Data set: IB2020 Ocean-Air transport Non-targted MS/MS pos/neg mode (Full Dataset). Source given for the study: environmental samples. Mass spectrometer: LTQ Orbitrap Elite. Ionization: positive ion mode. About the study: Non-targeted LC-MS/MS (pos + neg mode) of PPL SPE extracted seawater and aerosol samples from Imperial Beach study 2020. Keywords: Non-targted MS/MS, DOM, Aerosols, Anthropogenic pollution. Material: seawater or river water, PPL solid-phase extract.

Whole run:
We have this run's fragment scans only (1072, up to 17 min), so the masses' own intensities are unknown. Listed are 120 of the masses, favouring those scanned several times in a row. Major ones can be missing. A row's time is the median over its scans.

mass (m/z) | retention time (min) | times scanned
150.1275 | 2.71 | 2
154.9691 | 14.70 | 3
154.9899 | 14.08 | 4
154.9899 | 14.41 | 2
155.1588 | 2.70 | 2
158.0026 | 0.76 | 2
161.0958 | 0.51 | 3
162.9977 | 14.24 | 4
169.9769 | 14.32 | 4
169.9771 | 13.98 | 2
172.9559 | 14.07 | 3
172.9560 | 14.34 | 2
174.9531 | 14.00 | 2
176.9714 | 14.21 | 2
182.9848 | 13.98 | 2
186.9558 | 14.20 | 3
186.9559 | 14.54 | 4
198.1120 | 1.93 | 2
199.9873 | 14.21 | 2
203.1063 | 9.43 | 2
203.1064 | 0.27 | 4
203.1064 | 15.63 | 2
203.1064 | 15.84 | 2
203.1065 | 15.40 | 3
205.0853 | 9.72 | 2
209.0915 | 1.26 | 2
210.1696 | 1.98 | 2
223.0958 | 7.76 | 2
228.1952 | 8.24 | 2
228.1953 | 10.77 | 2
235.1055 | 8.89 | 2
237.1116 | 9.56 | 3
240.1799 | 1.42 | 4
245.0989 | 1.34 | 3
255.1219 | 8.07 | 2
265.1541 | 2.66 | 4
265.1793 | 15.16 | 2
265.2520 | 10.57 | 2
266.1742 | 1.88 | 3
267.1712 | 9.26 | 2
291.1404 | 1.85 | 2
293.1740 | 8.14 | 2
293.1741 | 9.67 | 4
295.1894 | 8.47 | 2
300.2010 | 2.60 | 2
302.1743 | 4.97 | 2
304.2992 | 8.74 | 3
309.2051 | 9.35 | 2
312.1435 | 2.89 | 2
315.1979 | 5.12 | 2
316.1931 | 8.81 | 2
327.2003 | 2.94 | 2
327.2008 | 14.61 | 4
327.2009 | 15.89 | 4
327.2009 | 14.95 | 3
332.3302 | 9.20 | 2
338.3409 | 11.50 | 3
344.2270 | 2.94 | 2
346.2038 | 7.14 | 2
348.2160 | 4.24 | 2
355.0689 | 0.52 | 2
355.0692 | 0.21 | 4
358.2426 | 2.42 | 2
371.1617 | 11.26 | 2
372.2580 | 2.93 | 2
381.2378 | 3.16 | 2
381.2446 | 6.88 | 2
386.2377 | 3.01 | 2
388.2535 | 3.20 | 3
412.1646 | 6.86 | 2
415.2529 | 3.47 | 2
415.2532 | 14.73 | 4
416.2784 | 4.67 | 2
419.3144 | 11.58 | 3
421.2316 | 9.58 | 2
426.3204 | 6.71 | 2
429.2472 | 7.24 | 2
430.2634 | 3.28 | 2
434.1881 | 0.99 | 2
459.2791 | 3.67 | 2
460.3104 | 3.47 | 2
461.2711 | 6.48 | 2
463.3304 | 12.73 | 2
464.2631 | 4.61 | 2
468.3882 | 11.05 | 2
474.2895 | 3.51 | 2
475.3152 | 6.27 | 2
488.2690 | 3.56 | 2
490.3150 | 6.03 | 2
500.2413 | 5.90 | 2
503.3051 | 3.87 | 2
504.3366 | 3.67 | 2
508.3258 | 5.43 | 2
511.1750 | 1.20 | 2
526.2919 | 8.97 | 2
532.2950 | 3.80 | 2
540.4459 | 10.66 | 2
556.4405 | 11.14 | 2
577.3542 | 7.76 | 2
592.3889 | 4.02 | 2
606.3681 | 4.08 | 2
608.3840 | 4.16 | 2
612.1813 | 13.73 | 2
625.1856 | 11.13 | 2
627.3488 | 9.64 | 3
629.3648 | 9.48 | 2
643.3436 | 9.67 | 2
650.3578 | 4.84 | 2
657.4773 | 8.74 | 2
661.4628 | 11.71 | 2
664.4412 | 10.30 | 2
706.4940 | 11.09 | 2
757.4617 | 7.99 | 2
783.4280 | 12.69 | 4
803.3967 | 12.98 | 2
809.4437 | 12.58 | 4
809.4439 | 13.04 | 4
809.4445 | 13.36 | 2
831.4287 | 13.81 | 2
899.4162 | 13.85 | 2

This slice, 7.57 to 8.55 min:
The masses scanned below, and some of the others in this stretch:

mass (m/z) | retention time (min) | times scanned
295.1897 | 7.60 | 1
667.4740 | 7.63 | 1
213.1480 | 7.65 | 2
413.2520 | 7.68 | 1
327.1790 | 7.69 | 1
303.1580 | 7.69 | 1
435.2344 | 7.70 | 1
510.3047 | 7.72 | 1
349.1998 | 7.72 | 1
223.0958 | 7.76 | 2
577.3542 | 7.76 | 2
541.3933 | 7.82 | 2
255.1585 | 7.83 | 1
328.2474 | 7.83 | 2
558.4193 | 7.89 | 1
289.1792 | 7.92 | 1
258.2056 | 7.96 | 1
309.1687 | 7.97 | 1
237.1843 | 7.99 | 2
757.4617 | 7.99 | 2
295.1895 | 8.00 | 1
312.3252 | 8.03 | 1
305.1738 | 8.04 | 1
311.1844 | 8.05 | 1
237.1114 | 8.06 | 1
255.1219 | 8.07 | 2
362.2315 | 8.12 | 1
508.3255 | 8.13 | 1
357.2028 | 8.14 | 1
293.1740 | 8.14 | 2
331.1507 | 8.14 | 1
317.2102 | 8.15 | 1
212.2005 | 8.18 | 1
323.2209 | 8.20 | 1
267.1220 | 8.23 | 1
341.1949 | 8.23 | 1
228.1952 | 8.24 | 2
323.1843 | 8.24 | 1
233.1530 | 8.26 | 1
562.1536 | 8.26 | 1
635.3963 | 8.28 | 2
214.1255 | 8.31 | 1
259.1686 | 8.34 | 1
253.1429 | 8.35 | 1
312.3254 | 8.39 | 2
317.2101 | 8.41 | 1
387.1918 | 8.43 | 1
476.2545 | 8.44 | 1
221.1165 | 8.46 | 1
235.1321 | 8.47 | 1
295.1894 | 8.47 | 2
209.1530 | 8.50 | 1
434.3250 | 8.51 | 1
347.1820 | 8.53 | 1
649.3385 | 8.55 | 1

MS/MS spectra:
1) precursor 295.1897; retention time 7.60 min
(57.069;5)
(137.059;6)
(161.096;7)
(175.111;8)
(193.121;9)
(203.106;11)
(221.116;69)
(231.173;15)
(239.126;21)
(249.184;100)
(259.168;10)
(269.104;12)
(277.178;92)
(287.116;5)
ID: Likely formula C17H26O4 ([M+H]+, ion C17H27O4+).
Annotated peaks: 57.069 C4H9+; 137.059 C8H9O2+; 161.096 C11H13O+; 175.111 C12H15O+; 193.121 C12H17O2+; 221.116 C13H17O3+; 231.173 C16H23O+; 239.126 C13H19O4+; 249.184 C16H25O2+; 259.168 C17H23O2+; 277.178 C17H25O3+

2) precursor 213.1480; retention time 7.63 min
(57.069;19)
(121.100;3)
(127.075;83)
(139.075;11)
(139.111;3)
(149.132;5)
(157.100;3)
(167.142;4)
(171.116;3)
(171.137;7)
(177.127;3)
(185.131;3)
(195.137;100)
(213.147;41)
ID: Composition C12H21O3+; not identified further.
Annotated peaks: 57.069 C4H9+; 127.075 C7H11O2+; 139.075 C8H11O2+; 149.132 C11H17+; 171.137 C10H19O2+; 195.137 C12H19O2+; 213.147 C12H21O3+ (precursor)

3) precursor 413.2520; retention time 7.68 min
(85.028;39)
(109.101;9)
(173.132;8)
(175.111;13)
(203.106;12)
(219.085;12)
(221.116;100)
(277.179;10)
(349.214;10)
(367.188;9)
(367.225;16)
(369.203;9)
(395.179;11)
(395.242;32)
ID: Likely formula C22H36O7 ([M+H]+, ion C22H37O7+).
Annotated peaks: 85.028 C4H5O2+; 109.101 C8H13+; 173.132 C13H17+; 175.111 C12H15O+; 203.106 C13H15O2+; 219.085 C9H15O6+; 221.116 C13H17O3+; 277.179 C17H25O3+

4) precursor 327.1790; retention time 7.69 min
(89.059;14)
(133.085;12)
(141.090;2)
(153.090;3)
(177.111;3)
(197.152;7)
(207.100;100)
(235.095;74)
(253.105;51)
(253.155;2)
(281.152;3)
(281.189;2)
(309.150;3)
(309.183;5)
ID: Likely formula C17H26O6 ([M+H]+, ion C17H27O6+).
Annotated peaks: 89.059 C4H9O2+; 133.085 C6H13O3+; 197.152 C12H21O2+; 207.100 C12H15O3+; 253.105 C13H17O5+

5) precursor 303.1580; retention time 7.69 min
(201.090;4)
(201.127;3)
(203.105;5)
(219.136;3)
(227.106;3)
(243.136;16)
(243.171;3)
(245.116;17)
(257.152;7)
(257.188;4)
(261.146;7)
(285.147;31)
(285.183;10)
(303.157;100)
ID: Composition C18H23O4+; not identified further.
Annotated peaks: 201.090 C13H13O2+; 201.127 C14H17O+; 203.105 C13H15O2+; 219.136 C14H19O2+; 227.106 C15H15O2+; 243.136 C16H19O2+; 245.116 C15H17O3+; 257.152 C17H21O2+; 261.146 C16H21O3+; 285.147 C18H21O3+; 303.157 C18H23O4+ (precursor)

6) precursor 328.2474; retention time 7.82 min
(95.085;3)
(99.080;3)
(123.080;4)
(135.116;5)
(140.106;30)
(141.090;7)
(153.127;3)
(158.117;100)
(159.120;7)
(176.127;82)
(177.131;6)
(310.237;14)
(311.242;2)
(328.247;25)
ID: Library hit: CC(C)CC1NC(=O)CCCCCCCC(C)OC(=O)CC1O; C18H33NO4; [M+H]+.
Annotated peaks: 123.080 C8H11O+; 135.116 C10H15+; 140.106 C8H14NO+; 158.117 C8H16NO2+; 176.127 C8H18NO3+; 310.237 C18H32NO3+; 328.247 C18H34NO4+ (precursor)

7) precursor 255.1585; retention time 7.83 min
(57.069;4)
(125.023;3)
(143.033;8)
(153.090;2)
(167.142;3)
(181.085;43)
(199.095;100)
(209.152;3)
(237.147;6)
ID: Likely formula C14H22O4 ([M+H]+, ion C14H23O4+).
Annotated peaks: 143.033 C6H7O4+; 181.085 C10H13O3+; 199.095 C10H15O4+; 237.147 C14H21O3+
Structure candidates for C14H22O4 [M+H]+, most likely first: dibutyl hex-3-ynedioate, CCCCOC(=O)CC#CCC(=O)OCCCC: 0.06; dibutyl 2,3-dimethylidenebutanedioate, C=C(C(=C)C(=O)OCCCC)C(=O)OCCCC: 0.05; not listed: 0.89

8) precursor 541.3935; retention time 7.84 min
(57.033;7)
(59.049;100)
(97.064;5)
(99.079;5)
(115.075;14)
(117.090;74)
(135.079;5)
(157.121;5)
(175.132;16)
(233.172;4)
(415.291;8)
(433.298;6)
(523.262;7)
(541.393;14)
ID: Formula C27H56O10, ion [M+H]+. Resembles PPG (9) (CC(O)COC(C)COC(C)COC(C)COC(C)COC(C)COC(C)COC(C)COC(C)CO) but not peak for peak; possibly an isomer. Compound class: Organooxygen compounds.
Annotated peaks: 57.033 C3H5O+; 59.049 C3H7O+; 99.079 C6H11O+; 115.075 C6H11O2+; 117.090 C6H13O2+; 175.132 C9H19O3+; 233.172 C12H25O4+; 541.393 C27H57O10+ (precursor)

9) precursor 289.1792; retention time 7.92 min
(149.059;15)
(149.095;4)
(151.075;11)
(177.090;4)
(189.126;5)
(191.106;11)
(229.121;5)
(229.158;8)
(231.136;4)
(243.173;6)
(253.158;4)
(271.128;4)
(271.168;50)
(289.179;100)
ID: Likely formula C18H24O3 ([M+H]+, ion C18H25O3+).
Annotated peaks: 149.059 C9H9O2+; 149.095 C10H13O+; 151.075 C9H11O2+; 177.090 C11H13O2+; 189.126 C13H17O+; 191.106 C12H15O2+; 229.121 C15H17O2+; 229.158 C16H21O+; 231.136 C15H19O2+; 243.173 C17H23O+; 271.168 C18H23O2+; 289.179 C18H25O3+ (precursor)

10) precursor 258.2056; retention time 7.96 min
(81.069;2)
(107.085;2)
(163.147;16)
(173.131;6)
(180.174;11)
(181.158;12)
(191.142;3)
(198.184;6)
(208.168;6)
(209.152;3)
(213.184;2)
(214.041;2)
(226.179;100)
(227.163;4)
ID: Likely formula C14H27NO3 ([M+H]+, ion C14H28NO3+). Likely class: Fatty Acyls.
Annotated peaks: 163.147 C12H19+; 173.131 C13H17+; 180.174 C12H22N+; 181.158 C12H21O+; 198.184 C12H24NO+; 208.168 C13H22NO+; 226.179 C13H24NO2+; 227.163 C13H23O3+
Structure candidates for C14H27NO3 [M+H]+, most likely first: COC(=O)CCCCCCCCCCCC(N)=O (in silico): 0.09; 14-amino-14-oxotetradecanoic acid, NC(=O)CCCCCCCCCCCCC(=O)O (in silico): 0.03; not listed: 0.88

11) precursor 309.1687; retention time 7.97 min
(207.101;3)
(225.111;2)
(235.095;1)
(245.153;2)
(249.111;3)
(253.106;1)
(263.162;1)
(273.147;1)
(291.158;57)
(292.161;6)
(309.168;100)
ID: Likely formula C17H24O5 ([M+H]+, ion C17H25O5+).
Annotated peaks: 207.101 C12H15O3+; 249.111 C14H17O4+; 291.158 C17H23O4+; 309.168 C17H25O5+ (precursor)
Structure candidates for C17H24O5 [M+H]+, most likely first: Cc1c(O)c(C(=O)CC(C)C)c(O)c(C(=O)CC(C)C)c1O: 0.10; 1-(2,4,6-trihydroxy-3-methyl-5-pentanoylphenyl)pentan-1-one, CCCCC(=O)c1c(O)c(C)c(O)c(C(=O)CCCC)c1O: 0.04; not listed: 0.86

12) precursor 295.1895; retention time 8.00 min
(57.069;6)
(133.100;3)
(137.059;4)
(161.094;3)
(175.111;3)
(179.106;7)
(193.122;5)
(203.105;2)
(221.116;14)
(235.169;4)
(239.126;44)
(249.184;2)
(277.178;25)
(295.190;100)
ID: Likely formula C17H26O4 ([M+H]+, ion C17H27O4+).
Annotated peaks: 57.069 C4H9+; 133.100 C10H13+; 137.059 C8H9O2+; 161.094 C11H13O+; 175.111 C12H15O+; 179.106 C11H15O2+; 193.122 C12H17O2+; 221.116 C13H17O3+; 235.169 C15H23O2+; 239.126 C13H19O4+; 249.184 C16H25O2+; 277.178 C17H25O3+; 295.190 C17H27O4+ (precursor)
Structure candidates for C17H26O4 [M+H]+, most likely first: CC(C)COC(=O)C1C2CC3C1OC(=O)C3(C)C2C(C)C: 0.05; CC(C)COC(=O)C1C2CC3C(C(=O)OC31C)C2C(C)C: 0.04; CC(C)CC12CCC3C(C)CCC4CC(=O)OC(O1)C43O2: 0.04; not listed: 0.87

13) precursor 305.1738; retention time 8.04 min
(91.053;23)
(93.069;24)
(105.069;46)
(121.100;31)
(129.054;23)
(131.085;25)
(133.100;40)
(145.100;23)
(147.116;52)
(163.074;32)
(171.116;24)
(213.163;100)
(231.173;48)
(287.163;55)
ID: Composition C18H25O4+; not identified further.
Annotated peaks: 91.053 C7H7+; 93.069 C7H9+; 105.069 C8H9+; 121.100 C9H13+; 129.054 C6H9O3+; 131.085 C10H11+; 133.100 C10H13+; 145.100 C11H13+; 147.116 C11H15+; 163.074 C10H11O2+; 171.116 C13H15+; 213.163 C16H21+; 231.173 C16H23O+
Structure candidates for C18H24O4 [M+H]+, most likely first: C=C1CCC(C2CC(=O)OC2=O)C(=O)CCC2C1CC2(C)C: 0.29; not listed: 0.71

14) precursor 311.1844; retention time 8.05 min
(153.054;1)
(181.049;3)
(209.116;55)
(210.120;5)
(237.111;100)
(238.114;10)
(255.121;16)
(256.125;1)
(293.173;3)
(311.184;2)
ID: Likely formula C17H26O5 ([M+H]+, ion C17H27O5+).
Annotated peaks: 209.116 C12H17O3+; 237.111 C13H17O4+; 255.121 C13H19O5+; 311.184 C17H27O5+ (precursor)

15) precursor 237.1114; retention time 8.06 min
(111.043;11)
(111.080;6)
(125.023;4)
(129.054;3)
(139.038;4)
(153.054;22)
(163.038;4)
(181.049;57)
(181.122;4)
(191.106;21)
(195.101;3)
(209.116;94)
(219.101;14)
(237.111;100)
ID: Composition C13H17O4+; not identified further.
Annotated peaks: 111.043 C6H7O2+; 111.080 C7H11O+; 125.023 C6H5O3+; 139.038 C7H7O3+; 153.054 C8H9O3+; 163.038 C9H7O3+; 181.049 C9H9O4+; 191.106 C12H15O2+; 209.116 C12H17O3+; 219.101 C13H15O3+; 237.111 C13H17O4+ (precursor)

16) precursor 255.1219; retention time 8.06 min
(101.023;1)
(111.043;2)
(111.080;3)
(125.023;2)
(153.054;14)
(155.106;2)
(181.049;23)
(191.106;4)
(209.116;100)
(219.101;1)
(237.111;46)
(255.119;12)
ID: Composition C13H19O5+; not identified further.
Annotated peaks: 153.054 C8H9O3+; 181.049 C9H9O4+; 191.106 C12H15O2+; 209.116 C12H17O3+; 237.111 C13H17O4+; 255.119 C13H19O5+ (precursor)

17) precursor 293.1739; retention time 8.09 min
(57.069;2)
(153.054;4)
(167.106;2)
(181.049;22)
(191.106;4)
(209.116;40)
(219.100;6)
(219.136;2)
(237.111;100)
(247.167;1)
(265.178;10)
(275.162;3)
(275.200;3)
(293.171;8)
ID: Likely formula C17H24O4 ([M+H]+, ion C17H25O4+).
Annotated peaks: 181.049 C9H9O4+; 191.106 C12H15O2+; 209.116 C12H17O3+; 219.100 C13H15O3+; 237.111 C13H17O4+; 265.178 C16H25O3+; 293.171 C17H25O4+ (precursor)

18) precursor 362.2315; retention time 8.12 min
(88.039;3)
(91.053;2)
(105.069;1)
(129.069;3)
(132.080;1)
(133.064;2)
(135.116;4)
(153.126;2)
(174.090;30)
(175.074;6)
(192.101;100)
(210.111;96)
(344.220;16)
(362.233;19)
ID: Likely formula C21H31NO4 ([M+H]+, ion C21H32NO4+).
Annotated peaks: 174.090 C11H12NO+; 175.074 C11H11O2+; 192.101 C11H14NO2+; 210.111 C11H16NO3+; 344.220 C21H30NO3+; 362.233 C21H32NO4+ (precursor)

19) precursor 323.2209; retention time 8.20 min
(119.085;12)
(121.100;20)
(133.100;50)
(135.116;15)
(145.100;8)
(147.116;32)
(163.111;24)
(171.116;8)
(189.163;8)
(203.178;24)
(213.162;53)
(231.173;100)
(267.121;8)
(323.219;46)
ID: Composition C19H31O4+; not identified further.
Annotated peaks: 119.085 C9H11+; 121.100 C9H13+; 133.100 C10H13+; 135.116 C10H15+; 145.100 C11H13+; 147.116 C11H15+; 163.111 C11H15O+; 171.116 C13H15+; 189.163 C14H21+; 203.178 C15H23+; 213.162 C16H21+; 231.173 C16H23O+; 323.219 C19H31O4+ (precursor)

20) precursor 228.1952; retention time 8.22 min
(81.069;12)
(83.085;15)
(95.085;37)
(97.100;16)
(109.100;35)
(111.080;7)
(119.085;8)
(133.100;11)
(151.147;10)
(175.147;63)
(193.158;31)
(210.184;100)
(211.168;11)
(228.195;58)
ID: Composition C13H26NO2+; not identified further.
Annotated peaks: 81.069 C6H9+; 83.085 C6H11+; 95.085 C7H11+; 97.100 C7H13+; 109.100 C8H13+; 111.080 C7H11O+; 119.085 C9H11+; 133.100 C10H13+; 151.147 C11H19+; 175.147 C13H19+; 193.158 C13H21O+; 210.184 C13H24NO+; 211.168 C13H23O2+; 228.195 C13H26NO2+ (precursor)

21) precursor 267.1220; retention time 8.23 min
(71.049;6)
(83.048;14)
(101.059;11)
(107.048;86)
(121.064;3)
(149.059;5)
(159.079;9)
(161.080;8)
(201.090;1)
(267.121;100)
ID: Composition C14H19O5+; not identified further.
Annotated peaks: 71.049 C4H7O+; 83.048 C5H7O+; 101.059 C5H9O2+; 107.048 C7H7O+; 149.059 C9H9O2+; 159.079 C11H11O+; 161.080 C7H13O4+; 267.121 C14H19O5+ (precursor)

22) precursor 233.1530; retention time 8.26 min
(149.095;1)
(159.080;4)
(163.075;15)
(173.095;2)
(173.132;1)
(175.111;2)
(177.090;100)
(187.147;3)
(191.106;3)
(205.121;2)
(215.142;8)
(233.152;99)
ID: Composition C15H21O2+; not identified further.
Annotated peaks: 163.075 C10H11O2+; 177.090 C11H13O2+; 215.142 C15H19O+; 233.152 C15H21O2+ (precursor)

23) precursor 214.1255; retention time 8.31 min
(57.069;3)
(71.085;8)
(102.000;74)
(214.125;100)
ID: C11H19NOS, seen as [M+H]+; assigned to Octhilinone, CCCCCCCCn1sccc1=O.
Annotated peaks: 71.085 C5H11+ from *CCCCC; 102.000 C3H4NOS+; 214.125 C11H20NOS+ (precursor)
Structure candidates for C11H19NOS [M+H]+, most likely first: Octhilinone, CCCCCCCCn1sccc1=O: 0.97; not listed: 0.03

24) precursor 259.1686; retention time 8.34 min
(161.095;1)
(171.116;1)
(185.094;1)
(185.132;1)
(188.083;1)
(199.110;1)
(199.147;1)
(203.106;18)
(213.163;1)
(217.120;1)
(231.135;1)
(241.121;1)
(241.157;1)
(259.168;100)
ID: Composition C17H23O2+; not identified further.
Annotated peaks: 185.132 C14H17+; 199.110 C14H15O+; 199.147 C15H19+; 203.106 C13H15O2+; 213.163 C16H21+; 217.120 C14H17O2+; 241.157 C17H21O+; 259.168 C17H23O2+ (precursor)

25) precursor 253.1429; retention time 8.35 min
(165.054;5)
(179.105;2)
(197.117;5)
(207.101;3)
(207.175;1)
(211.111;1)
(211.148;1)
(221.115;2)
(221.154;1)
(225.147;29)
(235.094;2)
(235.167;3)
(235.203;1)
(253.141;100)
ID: Composition C14H21O4+; not identified further.
Annotated peaks: 165.054 C9H9O3+; 179.105 C11H15O2+; 197.117 C11H17O3+; 207.101 C12H15O3+; 221.115 C13H17O3+; 225.147 C13H21O3+; 253.141 C14H21O4+ (precursor)

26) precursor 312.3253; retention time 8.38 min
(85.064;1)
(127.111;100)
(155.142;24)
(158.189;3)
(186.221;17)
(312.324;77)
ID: Composition C20H42NO+; not identified further.
Annotated peaks: 127.111 C8H15O+; 155.142 C10H19O+; 186.221 C12H28N+; 312.324 C20H42NO+ (precursor)

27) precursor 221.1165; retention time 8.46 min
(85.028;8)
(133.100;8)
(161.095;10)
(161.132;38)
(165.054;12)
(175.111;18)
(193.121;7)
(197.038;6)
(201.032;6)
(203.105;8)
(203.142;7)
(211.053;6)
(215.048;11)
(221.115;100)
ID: Likely formula C13H16O3 ([M+H]+, ion C13H17O3+).
Annotated peaks: 85.028 C4H5O2+; 133.100 C10H13+; 161.095 C11H13O+; 165.054 C9H9O3+; 175.111 C12H15O+; 193.121 C12H17O2+; 203.105 C13H15O2+; 221.115 C13H17O3+ (precursor)

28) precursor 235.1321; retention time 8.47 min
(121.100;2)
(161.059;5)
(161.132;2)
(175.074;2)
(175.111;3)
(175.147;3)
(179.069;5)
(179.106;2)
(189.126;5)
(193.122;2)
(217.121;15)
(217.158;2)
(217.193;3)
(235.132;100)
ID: Composition C14H19O3+; not identified further.
Annotated peaks: 121.100 C9H13+; 161.059 C10H9O2+; 161.132 C12H17+; 175.074 C11H11O2+; 175.111 C12H15O+; 179.069 C10H11O3+; 179.106 C11H15O2+; 189.126 C13H17O+; 193.122 C12H17O2+; 217.121 C14H17O2+; 235.132 C14H19O3+ (precursor)

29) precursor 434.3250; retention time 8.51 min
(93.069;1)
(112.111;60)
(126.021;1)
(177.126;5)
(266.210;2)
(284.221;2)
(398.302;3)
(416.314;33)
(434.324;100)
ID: Composition C26H44NO4+; not identified further. Likely class: Steroids and steroid derivatives.
Annotated peaks: 112.111 C7H14N+; 177.126 C12H17O+; 398.302 C26H40NO2+; 416.314 C26H42NO3+; 434.324 C26H44NO4+ (precursor)

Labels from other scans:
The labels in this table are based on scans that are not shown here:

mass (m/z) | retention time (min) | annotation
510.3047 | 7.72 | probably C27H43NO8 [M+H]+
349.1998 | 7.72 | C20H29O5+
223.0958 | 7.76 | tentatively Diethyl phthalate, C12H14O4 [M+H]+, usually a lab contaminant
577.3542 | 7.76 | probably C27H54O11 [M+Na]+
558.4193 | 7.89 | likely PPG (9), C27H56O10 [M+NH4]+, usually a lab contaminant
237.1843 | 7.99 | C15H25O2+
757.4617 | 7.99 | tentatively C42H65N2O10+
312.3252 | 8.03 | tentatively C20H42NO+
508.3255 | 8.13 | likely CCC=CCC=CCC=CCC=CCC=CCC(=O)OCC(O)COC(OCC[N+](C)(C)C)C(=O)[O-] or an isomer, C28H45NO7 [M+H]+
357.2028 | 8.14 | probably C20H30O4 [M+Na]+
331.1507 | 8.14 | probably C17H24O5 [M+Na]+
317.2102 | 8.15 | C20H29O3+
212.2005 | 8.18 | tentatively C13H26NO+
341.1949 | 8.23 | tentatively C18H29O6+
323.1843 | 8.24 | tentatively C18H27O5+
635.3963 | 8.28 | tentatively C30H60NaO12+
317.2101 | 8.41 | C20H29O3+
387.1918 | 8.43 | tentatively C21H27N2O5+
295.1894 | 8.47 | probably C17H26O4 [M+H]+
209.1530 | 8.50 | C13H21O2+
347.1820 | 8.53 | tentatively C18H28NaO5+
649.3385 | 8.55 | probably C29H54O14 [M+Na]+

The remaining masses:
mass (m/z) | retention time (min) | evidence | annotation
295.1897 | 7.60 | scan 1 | probably C17H26O4 [M+H]+
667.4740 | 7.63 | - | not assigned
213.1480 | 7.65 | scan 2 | C12H21O3+
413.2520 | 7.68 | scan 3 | probably C22H36O7 [M+H]+
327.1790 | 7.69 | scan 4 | probably C17H26O6 [M+H]+
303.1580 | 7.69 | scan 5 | C18H23O4+
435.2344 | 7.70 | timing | probably [M+Na]+ of the molecule that gives 413.2520 (C22H36O7)
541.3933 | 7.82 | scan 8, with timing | probably [M+H]+ of the molecule that gives 558.4193 (likely PPG (9)), usually a lab contaminant
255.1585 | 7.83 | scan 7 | probably C14H22O4 [M+H]+
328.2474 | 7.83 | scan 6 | putatively CC(C)CC1NC(=O)CCCCCCCC(C)OC(=O)CC1O, C18H33NO4 [M+H]+
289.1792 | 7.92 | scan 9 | probably C18H24O3 [M+H]+
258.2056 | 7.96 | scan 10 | probably C14H27NO3 [M+H]+
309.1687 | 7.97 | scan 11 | probably C17H24O5 [M+H]+
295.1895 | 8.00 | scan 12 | probably C17H26O4 [M+H]+
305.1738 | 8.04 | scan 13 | C18H25O4+
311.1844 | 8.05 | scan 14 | probably C17H26O5 [M+H]+
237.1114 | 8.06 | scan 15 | C13H17O4+
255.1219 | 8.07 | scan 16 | C13H19O5+
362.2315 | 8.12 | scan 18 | probably C21H31NO4 [M+H]+
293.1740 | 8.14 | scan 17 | probably C17H24O4 [M+H]+
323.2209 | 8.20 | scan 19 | C19H31O4+
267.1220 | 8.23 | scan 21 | C14H19O5+
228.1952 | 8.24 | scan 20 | C13H26NO2+
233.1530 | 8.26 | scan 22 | C15H21O2+
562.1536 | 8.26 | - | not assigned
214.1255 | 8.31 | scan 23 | Octhilinone, C11H19NOS [M+H]+, usually a lab contaminant
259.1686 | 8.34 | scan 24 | C17H23O2+
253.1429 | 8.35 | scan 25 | C14H21O4+
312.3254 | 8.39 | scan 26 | C20H42NO+
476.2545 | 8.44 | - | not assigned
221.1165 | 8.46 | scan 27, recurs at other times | probably C13H16O3 [M+H]+ (perhaps background, or a peak's tail)
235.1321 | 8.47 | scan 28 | C14H19O3+
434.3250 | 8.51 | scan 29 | C26H44NO4+

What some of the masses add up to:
- At 7.68 min, 2 masses probably come from one molecule, C22H36O7: 413.2520 [M+H]+ and 435.2344 [M+Na]+.
- At 7.89 min, 2 masses probably come from one molecule, likely PPG (9) (C27H56O10), usually a lab contaminant: 558.4193 [M+NH4]+ and 541.3933 [M+H]+.